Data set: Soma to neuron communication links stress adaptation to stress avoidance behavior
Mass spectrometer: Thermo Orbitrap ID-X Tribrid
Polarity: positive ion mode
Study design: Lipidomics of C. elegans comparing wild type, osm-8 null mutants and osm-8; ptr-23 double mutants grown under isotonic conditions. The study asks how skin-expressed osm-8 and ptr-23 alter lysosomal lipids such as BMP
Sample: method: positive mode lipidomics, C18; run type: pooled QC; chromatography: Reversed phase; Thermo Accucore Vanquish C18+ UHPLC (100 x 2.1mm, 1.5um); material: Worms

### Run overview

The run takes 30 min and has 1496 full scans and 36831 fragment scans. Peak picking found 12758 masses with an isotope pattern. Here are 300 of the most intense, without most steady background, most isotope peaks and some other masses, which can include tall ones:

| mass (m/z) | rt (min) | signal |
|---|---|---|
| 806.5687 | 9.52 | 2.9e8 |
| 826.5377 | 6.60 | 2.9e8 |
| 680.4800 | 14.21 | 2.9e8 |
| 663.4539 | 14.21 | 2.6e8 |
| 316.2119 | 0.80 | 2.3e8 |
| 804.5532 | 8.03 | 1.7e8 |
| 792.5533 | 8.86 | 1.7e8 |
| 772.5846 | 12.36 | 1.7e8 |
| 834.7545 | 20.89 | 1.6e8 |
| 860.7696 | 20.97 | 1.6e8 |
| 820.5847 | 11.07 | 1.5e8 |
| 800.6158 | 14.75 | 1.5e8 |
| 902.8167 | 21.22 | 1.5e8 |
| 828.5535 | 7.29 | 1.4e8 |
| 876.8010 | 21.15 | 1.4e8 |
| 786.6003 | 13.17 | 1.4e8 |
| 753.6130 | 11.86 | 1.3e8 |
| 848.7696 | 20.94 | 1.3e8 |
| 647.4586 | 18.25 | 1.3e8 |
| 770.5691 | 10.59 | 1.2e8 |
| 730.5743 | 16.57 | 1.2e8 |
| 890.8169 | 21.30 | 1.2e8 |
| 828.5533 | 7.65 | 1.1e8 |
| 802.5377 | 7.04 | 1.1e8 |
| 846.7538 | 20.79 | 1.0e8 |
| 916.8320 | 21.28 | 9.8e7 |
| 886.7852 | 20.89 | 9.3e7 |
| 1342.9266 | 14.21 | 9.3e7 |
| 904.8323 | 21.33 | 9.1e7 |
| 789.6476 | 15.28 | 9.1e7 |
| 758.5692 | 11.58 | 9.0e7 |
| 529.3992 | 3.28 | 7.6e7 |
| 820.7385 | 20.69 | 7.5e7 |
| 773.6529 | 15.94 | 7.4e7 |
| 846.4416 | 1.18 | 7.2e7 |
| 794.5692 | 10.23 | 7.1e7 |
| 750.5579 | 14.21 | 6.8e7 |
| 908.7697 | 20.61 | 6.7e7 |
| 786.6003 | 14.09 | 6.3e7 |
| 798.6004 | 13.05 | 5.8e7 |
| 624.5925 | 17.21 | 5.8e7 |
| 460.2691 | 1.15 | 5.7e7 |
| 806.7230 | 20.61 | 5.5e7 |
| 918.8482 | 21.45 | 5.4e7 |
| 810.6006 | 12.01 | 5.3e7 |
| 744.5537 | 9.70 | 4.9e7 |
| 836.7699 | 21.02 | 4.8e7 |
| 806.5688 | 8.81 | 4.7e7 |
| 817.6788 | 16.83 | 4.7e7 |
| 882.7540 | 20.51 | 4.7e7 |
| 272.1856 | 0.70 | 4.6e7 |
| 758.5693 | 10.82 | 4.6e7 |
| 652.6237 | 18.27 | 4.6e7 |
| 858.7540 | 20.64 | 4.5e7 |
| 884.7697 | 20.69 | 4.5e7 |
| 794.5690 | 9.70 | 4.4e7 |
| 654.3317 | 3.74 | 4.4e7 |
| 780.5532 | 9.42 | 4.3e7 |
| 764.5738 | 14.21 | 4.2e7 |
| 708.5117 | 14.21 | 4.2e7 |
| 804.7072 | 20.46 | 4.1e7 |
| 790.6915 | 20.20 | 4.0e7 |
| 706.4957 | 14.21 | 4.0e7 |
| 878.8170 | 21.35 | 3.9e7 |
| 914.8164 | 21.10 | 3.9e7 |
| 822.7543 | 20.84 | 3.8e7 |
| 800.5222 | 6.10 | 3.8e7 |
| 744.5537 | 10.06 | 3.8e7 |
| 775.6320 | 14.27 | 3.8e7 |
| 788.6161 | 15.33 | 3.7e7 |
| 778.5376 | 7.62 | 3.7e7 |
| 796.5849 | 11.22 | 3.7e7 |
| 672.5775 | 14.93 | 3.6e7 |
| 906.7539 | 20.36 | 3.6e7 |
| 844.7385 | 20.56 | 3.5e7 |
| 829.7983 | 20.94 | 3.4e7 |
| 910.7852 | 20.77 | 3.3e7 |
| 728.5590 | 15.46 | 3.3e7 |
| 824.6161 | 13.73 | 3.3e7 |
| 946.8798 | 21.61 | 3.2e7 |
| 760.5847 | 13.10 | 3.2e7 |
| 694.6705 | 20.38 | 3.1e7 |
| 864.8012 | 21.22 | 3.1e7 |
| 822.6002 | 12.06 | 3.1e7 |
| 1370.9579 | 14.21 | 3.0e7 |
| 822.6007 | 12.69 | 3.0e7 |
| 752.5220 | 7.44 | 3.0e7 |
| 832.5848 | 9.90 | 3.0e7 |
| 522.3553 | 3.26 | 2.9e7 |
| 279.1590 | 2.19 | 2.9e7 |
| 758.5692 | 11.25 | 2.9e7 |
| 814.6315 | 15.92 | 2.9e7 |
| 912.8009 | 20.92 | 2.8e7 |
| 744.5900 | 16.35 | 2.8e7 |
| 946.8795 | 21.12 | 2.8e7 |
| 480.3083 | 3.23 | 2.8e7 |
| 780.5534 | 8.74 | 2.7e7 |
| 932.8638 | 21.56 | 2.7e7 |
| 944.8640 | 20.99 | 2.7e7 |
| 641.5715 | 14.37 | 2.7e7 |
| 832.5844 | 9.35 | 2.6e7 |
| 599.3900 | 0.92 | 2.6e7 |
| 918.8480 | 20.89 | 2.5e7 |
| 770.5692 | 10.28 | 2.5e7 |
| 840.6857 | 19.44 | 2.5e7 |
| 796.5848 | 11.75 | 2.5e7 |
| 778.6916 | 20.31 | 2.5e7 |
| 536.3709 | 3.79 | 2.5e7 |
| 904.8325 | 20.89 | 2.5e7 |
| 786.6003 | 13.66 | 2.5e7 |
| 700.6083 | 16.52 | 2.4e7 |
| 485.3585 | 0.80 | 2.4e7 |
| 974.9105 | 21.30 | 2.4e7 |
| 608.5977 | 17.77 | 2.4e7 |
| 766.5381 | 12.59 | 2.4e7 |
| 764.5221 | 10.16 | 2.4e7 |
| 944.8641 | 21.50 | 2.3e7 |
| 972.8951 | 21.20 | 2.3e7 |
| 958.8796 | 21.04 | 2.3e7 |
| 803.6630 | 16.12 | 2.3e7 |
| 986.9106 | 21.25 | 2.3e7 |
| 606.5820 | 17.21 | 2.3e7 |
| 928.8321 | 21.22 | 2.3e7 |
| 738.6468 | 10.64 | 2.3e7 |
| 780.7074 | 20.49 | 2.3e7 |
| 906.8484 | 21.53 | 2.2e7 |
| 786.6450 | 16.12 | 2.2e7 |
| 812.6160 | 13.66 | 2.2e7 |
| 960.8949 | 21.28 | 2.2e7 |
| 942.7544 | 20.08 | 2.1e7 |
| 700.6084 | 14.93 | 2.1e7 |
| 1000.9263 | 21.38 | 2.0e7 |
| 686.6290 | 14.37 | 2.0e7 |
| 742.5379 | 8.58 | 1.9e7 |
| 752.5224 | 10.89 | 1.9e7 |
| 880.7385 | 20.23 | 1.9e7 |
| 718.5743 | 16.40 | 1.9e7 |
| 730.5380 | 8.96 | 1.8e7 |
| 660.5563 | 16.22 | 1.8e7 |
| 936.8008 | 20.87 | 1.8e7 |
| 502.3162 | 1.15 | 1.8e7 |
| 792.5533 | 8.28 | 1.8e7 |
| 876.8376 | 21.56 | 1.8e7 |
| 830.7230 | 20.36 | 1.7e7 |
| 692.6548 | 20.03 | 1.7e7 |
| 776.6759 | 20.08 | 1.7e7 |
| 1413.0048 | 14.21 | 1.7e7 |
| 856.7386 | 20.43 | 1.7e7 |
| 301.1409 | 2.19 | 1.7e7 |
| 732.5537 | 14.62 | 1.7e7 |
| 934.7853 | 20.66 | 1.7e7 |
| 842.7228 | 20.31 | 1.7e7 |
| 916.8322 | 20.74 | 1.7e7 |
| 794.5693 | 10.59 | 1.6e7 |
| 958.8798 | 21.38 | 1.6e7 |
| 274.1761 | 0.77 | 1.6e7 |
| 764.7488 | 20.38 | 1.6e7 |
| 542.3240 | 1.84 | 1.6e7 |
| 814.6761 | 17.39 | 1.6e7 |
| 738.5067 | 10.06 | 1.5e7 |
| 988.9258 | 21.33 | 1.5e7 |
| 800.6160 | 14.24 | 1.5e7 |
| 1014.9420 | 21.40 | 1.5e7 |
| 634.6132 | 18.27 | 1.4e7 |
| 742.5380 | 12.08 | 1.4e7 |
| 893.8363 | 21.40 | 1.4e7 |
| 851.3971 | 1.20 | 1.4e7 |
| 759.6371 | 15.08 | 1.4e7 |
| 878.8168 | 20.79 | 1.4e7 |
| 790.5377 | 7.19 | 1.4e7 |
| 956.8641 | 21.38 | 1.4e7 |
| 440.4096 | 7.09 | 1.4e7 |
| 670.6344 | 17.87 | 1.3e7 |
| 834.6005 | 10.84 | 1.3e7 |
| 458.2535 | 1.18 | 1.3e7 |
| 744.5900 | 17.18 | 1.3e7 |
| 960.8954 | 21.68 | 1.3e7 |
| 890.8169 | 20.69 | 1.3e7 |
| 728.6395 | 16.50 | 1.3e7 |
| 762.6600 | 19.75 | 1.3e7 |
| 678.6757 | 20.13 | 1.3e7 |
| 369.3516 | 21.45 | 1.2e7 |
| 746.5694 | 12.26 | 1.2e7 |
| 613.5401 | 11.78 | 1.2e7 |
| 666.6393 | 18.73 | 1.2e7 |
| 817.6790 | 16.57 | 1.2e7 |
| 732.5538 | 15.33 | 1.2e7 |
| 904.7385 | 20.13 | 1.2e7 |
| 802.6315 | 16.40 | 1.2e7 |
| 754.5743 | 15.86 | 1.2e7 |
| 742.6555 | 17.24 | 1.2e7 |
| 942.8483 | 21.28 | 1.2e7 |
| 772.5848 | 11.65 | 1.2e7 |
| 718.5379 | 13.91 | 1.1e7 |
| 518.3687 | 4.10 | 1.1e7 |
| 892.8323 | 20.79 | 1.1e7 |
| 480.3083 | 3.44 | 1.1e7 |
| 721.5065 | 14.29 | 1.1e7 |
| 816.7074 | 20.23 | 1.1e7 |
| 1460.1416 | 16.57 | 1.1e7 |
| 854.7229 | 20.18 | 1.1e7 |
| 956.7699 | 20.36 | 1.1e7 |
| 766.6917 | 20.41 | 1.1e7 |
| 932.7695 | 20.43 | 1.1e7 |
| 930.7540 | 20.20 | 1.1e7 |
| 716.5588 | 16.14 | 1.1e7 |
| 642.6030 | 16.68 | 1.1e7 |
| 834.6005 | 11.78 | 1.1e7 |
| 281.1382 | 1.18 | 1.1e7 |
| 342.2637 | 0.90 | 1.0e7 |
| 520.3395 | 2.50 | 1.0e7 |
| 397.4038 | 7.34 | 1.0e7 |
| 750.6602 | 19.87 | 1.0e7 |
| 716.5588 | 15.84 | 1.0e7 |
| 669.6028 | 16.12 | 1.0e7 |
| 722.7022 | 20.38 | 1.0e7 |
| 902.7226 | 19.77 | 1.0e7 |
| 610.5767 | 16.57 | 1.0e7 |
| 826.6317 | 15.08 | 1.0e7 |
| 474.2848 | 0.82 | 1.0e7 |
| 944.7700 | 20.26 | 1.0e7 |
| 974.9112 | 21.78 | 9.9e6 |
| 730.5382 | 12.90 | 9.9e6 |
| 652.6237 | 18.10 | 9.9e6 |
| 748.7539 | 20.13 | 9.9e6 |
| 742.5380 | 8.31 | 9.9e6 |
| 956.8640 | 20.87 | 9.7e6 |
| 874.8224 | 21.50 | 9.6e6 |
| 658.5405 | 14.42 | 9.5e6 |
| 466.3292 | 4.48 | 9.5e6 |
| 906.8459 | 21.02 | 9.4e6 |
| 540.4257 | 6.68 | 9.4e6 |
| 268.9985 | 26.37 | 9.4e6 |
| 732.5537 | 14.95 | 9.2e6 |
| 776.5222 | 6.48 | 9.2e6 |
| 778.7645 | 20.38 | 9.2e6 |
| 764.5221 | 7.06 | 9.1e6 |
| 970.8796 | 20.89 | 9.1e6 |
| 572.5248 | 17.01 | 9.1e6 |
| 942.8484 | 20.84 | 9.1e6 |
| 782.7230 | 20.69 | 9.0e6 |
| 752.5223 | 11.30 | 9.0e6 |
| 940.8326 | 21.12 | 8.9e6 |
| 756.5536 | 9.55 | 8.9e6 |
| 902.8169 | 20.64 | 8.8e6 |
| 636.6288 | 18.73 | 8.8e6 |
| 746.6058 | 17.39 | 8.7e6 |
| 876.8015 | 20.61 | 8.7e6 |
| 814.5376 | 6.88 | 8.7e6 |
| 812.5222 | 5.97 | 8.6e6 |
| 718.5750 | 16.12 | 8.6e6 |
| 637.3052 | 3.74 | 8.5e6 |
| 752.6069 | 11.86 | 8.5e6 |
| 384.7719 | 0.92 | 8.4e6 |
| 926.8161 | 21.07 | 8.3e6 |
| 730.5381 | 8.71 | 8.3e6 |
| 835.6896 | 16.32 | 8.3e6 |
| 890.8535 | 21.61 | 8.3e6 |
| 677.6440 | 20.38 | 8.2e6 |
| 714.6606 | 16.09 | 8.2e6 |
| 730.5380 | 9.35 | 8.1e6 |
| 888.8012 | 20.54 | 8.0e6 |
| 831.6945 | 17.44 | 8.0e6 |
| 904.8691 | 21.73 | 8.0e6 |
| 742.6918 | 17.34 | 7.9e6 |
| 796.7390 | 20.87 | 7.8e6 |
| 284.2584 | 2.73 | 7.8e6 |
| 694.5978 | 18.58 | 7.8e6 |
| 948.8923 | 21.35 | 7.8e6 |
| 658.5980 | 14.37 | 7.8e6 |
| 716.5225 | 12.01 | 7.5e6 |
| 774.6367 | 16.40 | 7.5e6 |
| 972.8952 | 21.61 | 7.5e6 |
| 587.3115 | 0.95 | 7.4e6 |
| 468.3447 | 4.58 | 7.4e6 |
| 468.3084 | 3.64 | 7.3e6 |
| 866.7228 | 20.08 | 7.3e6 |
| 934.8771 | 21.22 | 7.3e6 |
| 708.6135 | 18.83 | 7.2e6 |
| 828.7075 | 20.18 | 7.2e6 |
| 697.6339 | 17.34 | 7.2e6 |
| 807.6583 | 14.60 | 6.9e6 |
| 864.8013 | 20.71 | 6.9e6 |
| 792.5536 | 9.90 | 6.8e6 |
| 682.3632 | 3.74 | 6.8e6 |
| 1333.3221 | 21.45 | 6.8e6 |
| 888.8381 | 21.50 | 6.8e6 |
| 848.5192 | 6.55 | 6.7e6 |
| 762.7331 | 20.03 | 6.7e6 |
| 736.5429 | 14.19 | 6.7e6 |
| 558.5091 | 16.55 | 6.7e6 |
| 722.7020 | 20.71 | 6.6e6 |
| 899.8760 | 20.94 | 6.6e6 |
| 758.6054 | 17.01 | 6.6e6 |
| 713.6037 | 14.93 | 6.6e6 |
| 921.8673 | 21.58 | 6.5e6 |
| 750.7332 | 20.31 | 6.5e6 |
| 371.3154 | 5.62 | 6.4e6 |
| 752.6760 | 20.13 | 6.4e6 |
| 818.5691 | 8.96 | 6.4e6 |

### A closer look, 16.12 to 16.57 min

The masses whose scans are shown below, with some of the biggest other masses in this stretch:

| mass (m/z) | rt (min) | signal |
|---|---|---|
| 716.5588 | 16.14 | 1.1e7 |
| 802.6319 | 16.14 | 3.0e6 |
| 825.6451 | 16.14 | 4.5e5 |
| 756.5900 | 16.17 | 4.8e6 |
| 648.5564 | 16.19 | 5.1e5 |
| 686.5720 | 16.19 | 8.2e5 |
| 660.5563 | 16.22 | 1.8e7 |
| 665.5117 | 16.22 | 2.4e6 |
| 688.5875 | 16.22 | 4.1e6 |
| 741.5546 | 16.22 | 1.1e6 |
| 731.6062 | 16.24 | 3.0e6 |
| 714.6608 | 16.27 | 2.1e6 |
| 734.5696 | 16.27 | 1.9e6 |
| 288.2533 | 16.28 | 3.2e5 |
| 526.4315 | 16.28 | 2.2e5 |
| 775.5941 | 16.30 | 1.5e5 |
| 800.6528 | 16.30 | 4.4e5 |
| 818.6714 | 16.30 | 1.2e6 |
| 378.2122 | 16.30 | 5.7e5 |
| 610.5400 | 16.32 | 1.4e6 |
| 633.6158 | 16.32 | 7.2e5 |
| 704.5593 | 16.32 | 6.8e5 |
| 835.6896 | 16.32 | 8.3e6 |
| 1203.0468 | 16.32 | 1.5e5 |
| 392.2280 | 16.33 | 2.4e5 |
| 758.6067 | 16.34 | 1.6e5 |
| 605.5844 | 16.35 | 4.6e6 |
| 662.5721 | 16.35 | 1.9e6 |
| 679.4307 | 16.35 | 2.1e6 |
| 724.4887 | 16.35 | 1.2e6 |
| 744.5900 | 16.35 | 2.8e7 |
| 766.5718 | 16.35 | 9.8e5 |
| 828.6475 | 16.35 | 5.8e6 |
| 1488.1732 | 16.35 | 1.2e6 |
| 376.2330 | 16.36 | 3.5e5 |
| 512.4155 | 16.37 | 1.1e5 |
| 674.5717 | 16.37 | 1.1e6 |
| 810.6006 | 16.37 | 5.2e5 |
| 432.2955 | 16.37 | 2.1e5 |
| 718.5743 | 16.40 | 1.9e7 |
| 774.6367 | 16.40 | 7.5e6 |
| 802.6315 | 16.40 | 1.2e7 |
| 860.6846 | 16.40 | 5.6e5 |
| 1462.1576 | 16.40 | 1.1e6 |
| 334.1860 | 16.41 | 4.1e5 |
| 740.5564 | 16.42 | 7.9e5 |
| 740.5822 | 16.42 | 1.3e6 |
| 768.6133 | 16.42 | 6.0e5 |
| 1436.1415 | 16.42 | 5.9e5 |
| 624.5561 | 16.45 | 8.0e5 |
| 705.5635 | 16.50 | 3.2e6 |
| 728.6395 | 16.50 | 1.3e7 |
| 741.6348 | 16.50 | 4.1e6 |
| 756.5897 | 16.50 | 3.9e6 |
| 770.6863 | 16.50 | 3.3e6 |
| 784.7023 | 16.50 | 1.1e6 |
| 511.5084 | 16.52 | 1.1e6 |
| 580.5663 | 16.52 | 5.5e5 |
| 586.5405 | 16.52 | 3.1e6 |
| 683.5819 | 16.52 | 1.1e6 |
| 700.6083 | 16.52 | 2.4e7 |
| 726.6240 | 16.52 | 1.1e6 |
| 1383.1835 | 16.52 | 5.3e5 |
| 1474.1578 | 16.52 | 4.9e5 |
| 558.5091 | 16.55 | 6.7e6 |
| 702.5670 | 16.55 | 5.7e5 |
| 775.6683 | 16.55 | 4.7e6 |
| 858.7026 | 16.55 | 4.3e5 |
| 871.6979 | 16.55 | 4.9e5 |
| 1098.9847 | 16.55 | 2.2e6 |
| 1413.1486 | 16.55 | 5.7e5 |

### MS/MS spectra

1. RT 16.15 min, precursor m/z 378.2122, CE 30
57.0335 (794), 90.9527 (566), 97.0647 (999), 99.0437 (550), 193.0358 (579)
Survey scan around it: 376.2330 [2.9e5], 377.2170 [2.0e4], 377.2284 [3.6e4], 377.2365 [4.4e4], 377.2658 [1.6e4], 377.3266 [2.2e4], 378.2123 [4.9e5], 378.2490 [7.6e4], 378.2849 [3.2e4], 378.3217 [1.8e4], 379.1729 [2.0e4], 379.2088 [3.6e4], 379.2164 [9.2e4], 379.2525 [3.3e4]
The ion is C17H32NO8+. This scan alone may not settle the call.
Annotated peaks: 57.0335: C3H5O+; 97.0647: C6H9O+; 99.0437: C5H7O2+; 193.0358: C9H7NO4+•

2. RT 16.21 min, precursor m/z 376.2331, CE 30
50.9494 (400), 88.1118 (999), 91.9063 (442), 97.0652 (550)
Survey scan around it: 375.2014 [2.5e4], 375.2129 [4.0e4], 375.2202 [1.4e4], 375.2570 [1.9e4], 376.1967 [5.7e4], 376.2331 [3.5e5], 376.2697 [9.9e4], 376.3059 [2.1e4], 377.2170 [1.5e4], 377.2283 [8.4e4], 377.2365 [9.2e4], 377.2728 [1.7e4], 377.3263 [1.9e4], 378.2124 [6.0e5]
Best ion formula, uncertain: C18H34NO7+. This scan alone may not settle the call.
Annotated peaks: 88.1118: C5H14N+; 97.0652: C6H9O+

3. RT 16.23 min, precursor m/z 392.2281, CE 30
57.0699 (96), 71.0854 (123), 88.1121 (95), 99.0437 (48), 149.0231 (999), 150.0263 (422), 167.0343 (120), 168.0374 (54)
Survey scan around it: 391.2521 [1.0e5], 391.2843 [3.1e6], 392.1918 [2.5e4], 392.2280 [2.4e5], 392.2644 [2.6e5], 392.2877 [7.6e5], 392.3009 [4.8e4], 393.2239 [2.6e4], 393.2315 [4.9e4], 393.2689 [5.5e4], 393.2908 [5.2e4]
Best ion formula, uncertain: C18H34NO8+. This spectrum alone may not be enough to confirm it. The spectrum may be mixed.
Annotated peaks: 57.0699: C4H9+; 71.0854: C5H11+; 99.0437: C5H7O2+; 149.0231: C8H5O3+; 167.0343: C8H7O4+

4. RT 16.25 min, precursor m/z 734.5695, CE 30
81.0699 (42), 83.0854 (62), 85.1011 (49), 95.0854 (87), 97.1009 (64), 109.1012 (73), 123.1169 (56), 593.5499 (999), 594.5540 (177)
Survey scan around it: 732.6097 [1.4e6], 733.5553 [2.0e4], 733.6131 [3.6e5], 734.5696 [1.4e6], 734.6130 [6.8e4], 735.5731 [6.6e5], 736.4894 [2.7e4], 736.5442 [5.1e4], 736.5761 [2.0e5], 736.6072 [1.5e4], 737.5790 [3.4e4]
[M+H]+ of PE 35:0, C40H80NO8P (rule-based lipid annotation).
Annotated peaks: 81.0699: C6H9+; 83.0854: C6H11+; 85.1011: C6H13+; 95.0854: C7H11+; 97.1009: C7H13+; 109.1012: C8H13+; 123.1169: C9H15+; 593.5499: C38H73O4+

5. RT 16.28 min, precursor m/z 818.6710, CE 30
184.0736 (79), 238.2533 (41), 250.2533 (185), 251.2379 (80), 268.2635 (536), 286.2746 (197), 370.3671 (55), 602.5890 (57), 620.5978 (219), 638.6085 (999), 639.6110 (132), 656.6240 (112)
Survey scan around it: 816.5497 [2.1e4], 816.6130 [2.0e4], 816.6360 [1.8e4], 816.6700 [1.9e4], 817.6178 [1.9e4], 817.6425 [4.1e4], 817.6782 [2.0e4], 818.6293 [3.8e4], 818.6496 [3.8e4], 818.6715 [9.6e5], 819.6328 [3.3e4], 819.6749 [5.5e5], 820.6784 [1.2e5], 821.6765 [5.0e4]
Lipid HexCer 40:0;O4 (C46H91NO10, [M+H]+); chains and positions are not fixed.
Annotated peaks: 238.2533: C16H32N+; 250.2533: C17H32N+; 268.2635: C17H34NO+; 286.2746: C17H36NO2+; 370.3671: C23H48NO2+; 620.5978: C40H78NO3+; 638.6085: C40H80NO4+

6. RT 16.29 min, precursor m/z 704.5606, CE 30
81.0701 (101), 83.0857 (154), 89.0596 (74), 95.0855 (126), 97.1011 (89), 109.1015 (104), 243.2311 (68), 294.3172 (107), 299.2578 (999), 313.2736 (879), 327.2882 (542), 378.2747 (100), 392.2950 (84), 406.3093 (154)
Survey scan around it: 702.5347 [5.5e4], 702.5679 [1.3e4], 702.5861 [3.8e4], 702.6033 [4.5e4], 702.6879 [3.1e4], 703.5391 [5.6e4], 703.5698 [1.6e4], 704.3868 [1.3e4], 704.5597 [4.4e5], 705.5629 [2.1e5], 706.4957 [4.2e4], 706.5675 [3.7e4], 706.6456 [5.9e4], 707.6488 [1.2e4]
The ion is C39H79NO7P+. Likely class: Glycerophospholipids.
Annotated peaks: 81.0701: C6H9+; 83.0857: C6H11+; 95.0855: C7H11+; 97.1011: C7H13+; 109.1015: C8H13+; 243.2311: C15H31O2+; 299.2578: C18H35O3+; 313.2736: C19H37O3+; 327.2882: C20H39O3+

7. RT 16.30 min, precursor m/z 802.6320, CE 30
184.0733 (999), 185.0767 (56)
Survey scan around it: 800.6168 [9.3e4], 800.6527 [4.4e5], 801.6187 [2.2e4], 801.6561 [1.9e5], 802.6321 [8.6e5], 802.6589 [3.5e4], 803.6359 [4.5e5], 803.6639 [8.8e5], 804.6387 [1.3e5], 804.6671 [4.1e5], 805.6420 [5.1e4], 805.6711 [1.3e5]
[M+H]+ of PC 37:1, C45H88NO8P (rule-based lipid annotation).
Annotated peaks: 184.0733: C5H15NO4P+

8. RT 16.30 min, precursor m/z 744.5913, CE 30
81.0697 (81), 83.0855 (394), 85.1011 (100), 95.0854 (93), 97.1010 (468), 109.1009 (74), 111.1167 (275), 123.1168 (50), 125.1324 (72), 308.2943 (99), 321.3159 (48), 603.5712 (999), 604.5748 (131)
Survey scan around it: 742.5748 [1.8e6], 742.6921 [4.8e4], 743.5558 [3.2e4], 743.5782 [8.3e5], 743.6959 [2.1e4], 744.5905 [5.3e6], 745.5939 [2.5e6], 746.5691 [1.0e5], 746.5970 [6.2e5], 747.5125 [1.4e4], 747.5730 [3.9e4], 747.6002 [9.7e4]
The ion is C42H83NO7P+. Likely class: Glycerophospholipids.
Annotated peaks: 81.0697: C6H9+; 83.0855: C6H11+; 85.1011: C6H13+; 95.0854: C7H11+; 97.1010: C7H13+; 109.1009: C8H13+; 111.1167: C8H15+; 123.1168: C9H15+; 125.1324: C9H17+; 308.2943: C20H38NO+; 603.5712: C40H75O3+

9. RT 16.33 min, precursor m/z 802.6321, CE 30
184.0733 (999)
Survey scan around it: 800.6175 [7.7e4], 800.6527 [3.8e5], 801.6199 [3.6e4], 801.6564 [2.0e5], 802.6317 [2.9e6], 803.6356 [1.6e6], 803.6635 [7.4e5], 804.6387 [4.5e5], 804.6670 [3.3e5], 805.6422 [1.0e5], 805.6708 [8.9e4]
Lipid PC 37:1 (C45H88NO8P, [M+H]+); chains and positions are not fixed.
Annotated peaks: 184.0733: C5H15NO4P+

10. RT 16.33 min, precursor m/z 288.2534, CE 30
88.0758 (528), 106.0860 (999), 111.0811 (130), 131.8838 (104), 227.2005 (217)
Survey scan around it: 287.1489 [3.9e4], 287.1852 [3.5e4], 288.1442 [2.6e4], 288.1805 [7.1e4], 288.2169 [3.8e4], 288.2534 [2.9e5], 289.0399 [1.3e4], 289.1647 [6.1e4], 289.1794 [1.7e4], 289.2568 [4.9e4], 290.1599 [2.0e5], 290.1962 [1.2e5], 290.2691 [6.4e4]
[M+H]+ of C16H33NO3: Lauryl diethanolamide, CCCCCCCCCCCC(=O)N(CCO)CCO, or an isomer much like it. Likely class: Fatty Acyls.
Possible structures for C16H33NO3 [M+H]+ (probability): Lauryl diethanolamide, CCCCCCCCCCCC(=O)N(CCO)CCO: 0.16; not listed: 0.84
Annotated peaks: 88.0758: C4H10NO+; 106.0860: C4H12NO2+; 111.0811: C7H11O+; 227.2005: C14H27O2+ (loss of C2H7NO)

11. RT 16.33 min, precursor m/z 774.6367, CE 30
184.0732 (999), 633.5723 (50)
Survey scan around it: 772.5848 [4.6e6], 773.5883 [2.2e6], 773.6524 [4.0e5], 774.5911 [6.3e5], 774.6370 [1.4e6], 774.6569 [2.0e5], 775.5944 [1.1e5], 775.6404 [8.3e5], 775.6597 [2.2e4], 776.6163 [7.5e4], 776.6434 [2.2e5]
Level 3: PC O-36:1 | C44H88NO7P | [M+H]+.
Annotated peaks: 184.0732: C5H15NO4P+

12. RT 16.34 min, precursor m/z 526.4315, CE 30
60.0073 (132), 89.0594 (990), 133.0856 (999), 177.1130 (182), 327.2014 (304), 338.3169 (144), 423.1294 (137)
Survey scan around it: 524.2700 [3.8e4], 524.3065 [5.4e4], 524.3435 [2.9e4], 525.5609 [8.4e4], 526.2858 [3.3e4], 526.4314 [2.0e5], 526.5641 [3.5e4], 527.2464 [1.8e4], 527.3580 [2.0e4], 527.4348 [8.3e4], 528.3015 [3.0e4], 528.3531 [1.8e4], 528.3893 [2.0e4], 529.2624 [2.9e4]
Ion C27H60NO8+, likely [M+NH4]+ of C27H56O8; structure open. Likely class: Organooxygen compounds.
Possible structures for C27H56O8 [M+NH4]+ (probability): CCCCCCCCCCCCCOCCOCCOCCOCCOCCOCCOCCO: 0.19; CCCCCCCCCCCC(C)OCCOCCOCCOCCOCCOCCOCCO (in silico): 0.10; not listed: 0.71
Annotated peaks: 327.2014: C14H31O8+

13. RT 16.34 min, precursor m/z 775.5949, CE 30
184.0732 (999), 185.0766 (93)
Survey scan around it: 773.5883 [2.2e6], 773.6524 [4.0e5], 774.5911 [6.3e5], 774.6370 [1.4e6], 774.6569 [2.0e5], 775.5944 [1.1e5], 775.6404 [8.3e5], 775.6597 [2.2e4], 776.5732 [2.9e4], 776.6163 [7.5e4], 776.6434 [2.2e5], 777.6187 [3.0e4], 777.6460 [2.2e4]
Best ion formula, uncertain: C42H84N2O8P+. This ion alone may not settle the call. The spectrum may be mixed.
Annotated peaks: 184.0732: C5H15NO4P+

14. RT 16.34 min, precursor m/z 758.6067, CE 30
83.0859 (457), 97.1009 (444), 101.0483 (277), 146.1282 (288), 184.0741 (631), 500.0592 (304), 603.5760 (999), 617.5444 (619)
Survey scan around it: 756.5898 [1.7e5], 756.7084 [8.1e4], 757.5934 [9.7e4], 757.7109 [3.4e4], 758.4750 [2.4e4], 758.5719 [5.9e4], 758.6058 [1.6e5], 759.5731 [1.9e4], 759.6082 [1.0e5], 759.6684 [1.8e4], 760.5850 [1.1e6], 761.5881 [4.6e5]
Precursor ion composition C43H85NO7P+; no structure assigned.
Annotated peaks: 83.0859: C6H11+; 97.1009: C7H13+

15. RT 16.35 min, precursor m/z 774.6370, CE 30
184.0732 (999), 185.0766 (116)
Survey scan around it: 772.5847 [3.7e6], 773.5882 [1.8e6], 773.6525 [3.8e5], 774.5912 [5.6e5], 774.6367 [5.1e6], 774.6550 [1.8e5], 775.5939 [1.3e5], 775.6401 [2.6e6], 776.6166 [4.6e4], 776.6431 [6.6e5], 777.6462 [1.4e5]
[M+H]+ of PC O-36:1, C44H88NO7P (rule-based lipid annotation).
Annotated peaks: 184.0732: C5H15NO4P+

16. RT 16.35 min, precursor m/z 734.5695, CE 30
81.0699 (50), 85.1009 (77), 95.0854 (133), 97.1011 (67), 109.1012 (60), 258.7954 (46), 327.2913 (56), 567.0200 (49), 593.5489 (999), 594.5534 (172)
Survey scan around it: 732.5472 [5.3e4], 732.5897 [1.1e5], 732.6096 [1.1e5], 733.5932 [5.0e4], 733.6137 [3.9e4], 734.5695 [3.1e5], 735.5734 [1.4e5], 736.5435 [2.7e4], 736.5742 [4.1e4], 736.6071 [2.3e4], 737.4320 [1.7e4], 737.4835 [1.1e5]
PE 35:0, C40H80NO8P, [M+H]+; phosphatidylethanolamine by its class-specific fragments.
Annotated peaks: 81.0699: C6H9+; 85.1009: C6H13+; 95.0854: C7H11+; 97.1011: C7H13+; 109.1012: C8H13+; 593.5489: C38H73O4+

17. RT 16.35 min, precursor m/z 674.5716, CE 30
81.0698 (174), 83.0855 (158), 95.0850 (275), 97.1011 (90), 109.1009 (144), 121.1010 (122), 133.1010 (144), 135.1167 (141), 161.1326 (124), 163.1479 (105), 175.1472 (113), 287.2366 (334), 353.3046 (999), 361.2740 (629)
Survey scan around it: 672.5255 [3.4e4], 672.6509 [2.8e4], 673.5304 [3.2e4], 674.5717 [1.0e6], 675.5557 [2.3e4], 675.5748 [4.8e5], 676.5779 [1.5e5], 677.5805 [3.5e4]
Best ion formula, uncertain: C42H76NO5+.
Annotated peaks: 81.0698: C6H9+; 83.0855: C6H11+; 95.0850: C7H11+; 97.1011: C7H13+; 109.1009: C8H13+; 121.1010: C9H13+; 133.1010: C10H13+; 135.1167: C10H15+; 161.1326: C12H17+; 163.1479: C12H19+; 175.1472: C13H19+; 287.2366: C20H31O+; 353.3046: C22H41O3+; 361.2740: C23H37O3+

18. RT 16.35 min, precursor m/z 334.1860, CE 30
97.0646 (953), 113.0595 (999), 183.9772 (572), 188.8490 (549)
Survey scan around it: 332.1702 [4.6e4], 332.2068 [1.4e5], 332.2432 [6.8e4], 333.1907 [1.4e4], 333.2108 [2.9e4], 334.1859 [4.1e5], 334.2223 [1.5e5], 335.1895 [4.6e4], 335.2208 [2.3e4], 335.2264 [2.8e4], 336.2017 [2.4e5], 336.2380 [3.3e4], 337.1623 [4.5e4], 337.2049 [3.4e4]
The ion is C15H28NO7+. This scan alone may not settle the call.
Annotated peaks: 97.0646: C6H9O+; 113.0595: C6H9O2+

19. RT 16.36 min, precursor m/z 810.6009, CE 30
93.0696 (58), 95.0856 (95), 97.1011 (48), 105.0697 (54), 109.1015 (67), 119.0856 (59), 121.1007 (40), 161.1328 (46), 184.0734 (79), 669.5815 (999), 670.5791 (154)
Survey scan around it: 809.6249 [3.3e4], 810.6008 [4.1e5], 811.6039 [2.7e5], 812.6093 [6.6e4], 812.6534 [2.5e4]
The ion is C46H85NO8P+. Likely class: Glycerophospholipids.
Annotated peaks: 93.0696: C7H9+; 95.0856: C7H11+; 97.1011: C7H13+; 105.0697: C8H9+; 109.1015: C8H13+; 119.0856: C9H11+; 121.1007: C9H13+; 161.1328: C12H17+; 184.0734: C5H15NO4P+; 669.5815: C44H77O4+

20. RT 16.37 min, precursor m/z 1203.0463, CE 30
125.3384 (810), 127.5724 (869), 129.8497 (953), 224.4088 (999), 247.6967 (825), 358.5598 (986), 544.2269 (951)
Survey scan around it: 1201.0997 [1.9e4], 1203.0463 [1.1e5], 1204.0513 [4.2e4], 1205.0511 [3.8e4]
Best ion formula, uncertain: C74H140NO10+. This ion alone may not settle the call. Some main peaks are unassigned, so the spectrum may be mixed.

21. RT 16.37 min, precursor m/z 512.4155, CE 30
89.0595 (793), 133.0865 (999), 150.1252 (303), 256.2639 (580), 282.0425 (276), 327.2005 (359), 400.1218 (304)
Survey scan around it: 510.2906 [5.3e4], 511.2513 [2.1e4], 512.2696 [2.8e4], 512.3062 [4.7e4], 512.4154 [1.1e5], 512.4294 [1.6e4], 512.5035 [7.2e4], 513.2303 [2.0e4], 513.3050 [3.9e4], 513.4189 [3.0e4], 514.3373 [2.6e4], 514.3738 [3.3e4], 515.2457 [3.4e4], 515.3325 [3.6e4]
The ion is C26H58NO8+. Likely class: Organooxygen compounds.
Annotated peaks: 89.0595: C4H9O2+; 133.0865: C6H13O3+; 256.2639: C16H34NO+; 327.2005: C14H31O8+

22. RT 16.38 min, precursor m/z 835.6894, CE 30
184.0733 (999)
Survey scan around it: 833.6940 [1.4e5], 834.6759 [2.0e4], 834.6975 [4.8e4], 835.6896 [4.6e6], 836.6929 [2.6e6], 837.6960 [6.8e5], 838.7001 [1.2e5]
The ion is C46H96N2O8P+. Likely class: Glycerophospholipids.
Annotated peaks: 184.0733: C5H15NO4P+

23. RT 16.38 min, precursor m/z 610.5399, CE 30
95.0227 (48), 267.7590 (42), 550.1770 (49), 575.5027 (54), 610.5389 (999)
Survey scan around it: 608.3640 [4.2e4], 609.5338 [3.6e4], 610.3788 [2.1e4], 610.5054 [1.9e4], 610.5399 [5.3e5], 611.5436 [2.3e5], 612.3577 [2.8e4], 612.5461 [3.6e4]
Best ion formula, uncertain: C37H72NO5+. This scan alone may not settle the call.

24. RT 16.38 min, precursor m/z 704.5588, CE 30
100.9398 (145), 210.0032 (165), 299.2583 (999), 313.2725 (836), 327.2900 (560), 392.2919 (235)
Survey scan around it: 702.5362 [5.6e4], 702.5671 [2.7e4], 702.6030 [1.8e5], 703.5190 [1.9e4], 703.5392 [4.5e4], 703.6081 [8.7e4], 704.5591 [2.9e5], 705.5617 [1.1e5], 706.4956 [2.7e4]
Ion C39H79NO7P+, likely [M+H]+ of C39H78NO7P; structure open. Likely class: Glycerophospholipids.
Annotated peaks: 299.2583: C18H35O3+; 313.2725: C19H37O3+; 392.2919: C20H43NO4P+

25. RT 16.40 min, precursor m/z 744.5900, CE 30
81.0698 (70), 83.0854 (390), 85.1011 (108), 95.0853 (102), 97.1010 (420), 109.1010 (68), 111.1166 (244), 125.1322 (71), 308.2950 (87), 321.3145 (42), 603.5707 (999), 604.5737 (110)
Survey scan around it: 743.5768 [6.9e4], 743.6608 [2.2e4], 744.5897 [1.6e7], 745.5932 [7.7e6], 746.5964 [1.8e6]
The ion is C42H83NO7P+. Likely class: Glycerophospholipids.
Annotated peaks: 81.0698: C6H9+; 83.0854: C6H11+; 85.1011: C6H13+; 95.0853: C7H11+; 97.1010: C7H13+; 109.1010: C8H13+; 111.1166: C8H15+; 125.1322: C9H17+; 308.2950: C20H38NO+; 321.3145: C22H41O+; 603.5707: C40H75O3+

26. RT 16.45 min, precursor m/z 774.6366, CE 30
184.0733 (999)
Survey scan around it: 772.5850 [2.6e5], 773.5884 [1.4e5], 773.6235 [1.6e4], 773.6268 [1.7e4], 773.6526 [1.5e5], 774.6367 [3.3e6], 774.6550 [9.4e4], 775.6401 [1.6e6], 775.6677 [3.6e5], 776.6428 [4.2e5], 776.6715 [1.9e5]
Level 3: PC O-36:1 | C44H88NO7P | [M+H]+.
Annotated peaks: 184.0733: C5H15NO4P+

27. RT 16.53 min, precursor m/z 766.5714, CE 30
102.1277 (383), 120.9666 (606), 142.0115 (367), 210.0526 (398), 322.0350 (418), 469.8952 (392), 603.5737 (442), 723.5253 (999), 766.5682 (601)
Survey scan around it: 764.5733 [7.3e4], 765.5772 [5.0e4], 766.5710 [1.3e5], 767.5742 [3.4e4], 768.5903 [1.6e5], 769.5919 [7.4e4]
Best ion formula, uncertain: C42H82NNaO7P+. This scan alone may not settle the call.

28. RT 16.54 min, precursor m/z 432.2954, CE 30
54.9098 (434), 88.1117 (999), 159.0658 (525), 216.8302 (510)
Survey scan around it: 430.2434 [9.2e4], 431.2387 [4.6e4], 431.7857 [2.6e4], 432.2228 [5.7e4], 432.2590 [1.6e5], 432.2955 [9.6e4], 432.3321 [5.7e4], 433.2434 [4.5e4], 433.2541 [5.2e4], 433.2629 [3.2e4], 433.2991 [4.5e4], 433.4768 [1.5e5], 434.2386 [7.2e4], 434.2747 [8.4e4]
Best ion formula, uncertain: C22H42NO7+. This scan alone may not settle the call. The spectrum may be mixed.
Annotated peaks: 88.1117: C5H14N+; 159.0658: C7H11O4+

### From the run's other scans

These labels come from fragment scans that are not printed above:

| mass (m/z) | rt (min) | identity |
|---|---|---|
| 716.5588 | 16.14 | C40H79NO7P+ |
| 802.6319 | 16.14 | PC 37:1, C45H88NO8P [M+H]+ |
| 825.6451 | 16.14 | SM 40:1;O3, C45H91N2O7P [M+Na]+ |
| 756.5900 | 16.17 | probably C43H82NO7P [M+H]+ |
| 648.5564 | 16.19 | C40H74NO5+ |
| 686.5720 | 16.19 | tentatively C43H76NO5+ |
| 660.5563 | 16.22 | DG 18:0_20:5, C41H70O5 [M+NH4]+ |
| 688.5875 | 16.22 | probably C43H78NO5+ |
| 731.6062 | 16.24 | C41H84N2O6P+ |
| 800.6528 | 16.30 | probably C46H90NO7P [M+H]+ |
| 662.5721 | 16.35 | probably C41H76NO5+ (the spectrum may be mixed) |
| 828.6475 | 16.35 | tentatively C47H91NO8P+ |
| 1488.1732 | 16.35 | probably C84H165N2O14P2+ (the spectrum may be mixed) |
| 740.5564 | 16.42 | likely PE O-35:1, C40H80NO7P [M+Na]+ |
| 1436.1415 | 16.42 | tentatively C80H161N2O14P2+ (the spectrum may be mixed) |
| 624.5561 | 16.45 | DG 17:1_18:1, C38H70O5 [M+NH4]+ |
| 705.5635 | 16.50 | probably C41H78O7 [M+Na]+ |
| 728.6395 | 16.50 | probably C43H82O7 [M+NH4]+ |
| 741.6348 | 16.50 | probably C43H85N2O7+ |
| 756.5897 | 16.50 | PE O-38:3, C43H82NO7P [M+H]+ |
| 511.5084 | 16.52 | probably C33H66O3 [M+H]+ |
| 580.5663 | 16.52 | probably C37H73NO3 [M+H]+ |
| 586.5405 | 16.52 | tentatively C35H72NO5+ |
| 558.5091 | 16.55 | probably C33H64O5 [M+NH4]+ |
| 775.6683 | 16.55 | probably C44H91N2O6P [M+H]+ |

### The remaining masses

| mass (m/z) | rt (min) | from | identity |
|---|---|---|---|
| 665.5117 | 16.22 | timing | probably [M+Na]+ of the molecule that gives 660.5563 (DG 18:0_20:5) |
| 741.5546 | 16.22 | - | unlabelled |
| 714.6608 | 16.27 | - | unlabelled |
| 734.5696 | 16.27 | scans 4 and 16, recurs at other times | PE 35:0, C40H80NO8P [M+H]+ (perhaps background, or a peak's tail) |
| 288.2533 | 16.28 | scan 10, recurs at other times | Lauryl diethanolamide or an isomer, C16H33NO3 [M+H]+, usually a lab contaminant (perhaps background, or a peak's tail) |
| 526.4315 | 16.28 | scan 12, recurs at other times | probably C27H56O8 [M+NH4]+ (perhaps background, or a peak's tail) |
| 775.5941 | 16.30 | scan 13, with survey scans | probably an isotope peak of 772.5849, and not the ion that its scan alone suggests |
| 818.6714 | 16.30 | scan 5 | HexCer 40:0;O4, C46H91NO10 [M+H]+ |
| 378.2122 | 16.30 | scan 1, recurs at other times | probably C17H32NO8+ (perhaps background, or a peak's tail) |
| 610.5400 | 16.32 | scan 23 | tentatively C37H72NO5+ |
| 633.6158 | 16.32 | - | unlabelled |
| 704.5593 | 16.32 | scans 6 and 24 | probably C39H78NO7P [M+H]+ |
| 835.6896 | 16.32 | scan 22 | C46H96N2O8P+ |
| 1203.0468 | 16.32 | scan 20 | tentatively C74H140NO10+ (the spectrum may be mixed) |
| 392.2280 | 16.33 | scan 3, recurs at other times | tentatively C18H34NO8+ (the spectrum may be mixed) (perhaps background, or a peak's tail) |
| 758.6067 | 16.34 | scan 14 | C43H85NO7P+ |
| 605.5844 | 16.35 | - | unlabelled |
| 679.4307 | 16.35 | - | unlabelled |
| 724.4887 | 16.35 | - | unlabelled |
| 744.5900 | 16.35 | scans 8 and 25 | C42H83NO7P+ |
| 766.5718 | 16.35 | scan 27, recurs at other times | tentatively C42H82NNaO7P+ (perhaps background, or a peak's tail) |
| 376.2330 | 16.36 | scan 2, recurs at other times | tentatively C18H34NO7+ (perhaps background, or a peak's tail) |
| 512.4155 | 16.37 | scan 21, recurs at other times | C26H58NO8+ (perhaps background, or a peak's tail) |
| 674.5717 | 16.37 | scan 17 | tentatively C42H76NO5+ |
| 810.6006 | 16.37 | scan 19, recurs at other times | C46H85NO8P+ (perhaps background, or a peak's tail) |
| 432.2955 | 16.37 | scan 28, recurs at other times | tentatively C22H42NO7+ (the spectrum may be mixed) (perhaps background, or a peak's tail) |
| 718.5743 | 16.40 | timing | probably [M+H]+ of the molecule that gives 740.5564 (likely PE O-35:1) |
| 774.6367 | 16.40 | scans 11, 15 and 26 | PC O-36:1, C44H88NO7P [M+H]+ |
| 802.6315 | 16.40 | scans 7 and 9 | PC 37:1, C45H88NO8P [M+H]+ |
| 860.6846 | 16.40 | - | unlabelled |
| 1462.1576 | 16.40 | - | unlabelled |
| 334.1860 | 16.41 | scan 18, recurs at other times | probably C15H28NO7+ (perhaps background, or a peak's tail) |
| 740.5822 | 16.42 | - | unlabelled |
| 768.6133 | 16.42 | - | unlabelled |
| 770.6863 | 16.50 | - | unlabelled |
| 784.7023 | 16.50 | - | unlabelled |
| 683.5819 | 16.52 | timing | probably [M+H]+ of the molecule that gives 705.5635 (C41H78O7) |
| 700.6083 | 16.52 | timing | probably [M+NH4]+ of the molecule that gives 705.5635 (C41H78O7) |
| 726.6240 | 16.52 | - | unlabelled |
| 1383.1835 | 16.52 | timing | probably [2M+NH4]+ of the molecule that gives 705.5635 (C41H78O7) |
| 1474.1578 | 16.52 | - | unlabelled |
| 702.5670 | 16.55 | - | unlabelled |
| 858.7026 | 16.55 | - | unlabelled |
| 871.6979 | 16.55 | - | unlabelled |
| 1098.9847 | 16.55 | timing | probably [2M+NH4]+ of the molecule that gives 558.5091 (C33H64O5) |
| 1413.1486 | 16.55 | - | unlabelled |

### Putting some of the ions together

- At 16.22 min, 2 masses probably come from one molecule, DG 18:0_20:5 (C41H70O5): 660.5563 [M+NH4]+ and 665.5117 [M+Na]+.
- At 16.42 min, 2 masses probably come from one molecule, likely PE O-35:1 (C40H80NO7P): 740.5564 [M+Na]+ and 718.5743 [M+H]+.
- At 16.50 min, 4 masses probably come from one molecule, C41H78O7: 705.5635 [M+Na]+, 683.5819 [M+H]+, 700.6083 [M+NH4]+ and 1383.1835 [2M+NH4]+.
- At 16.55 min, 2 masses probably come from one molecule, C33H64O5: 558.5091 [M+NH4]+ and 1098.9847 [2M+NH4]+.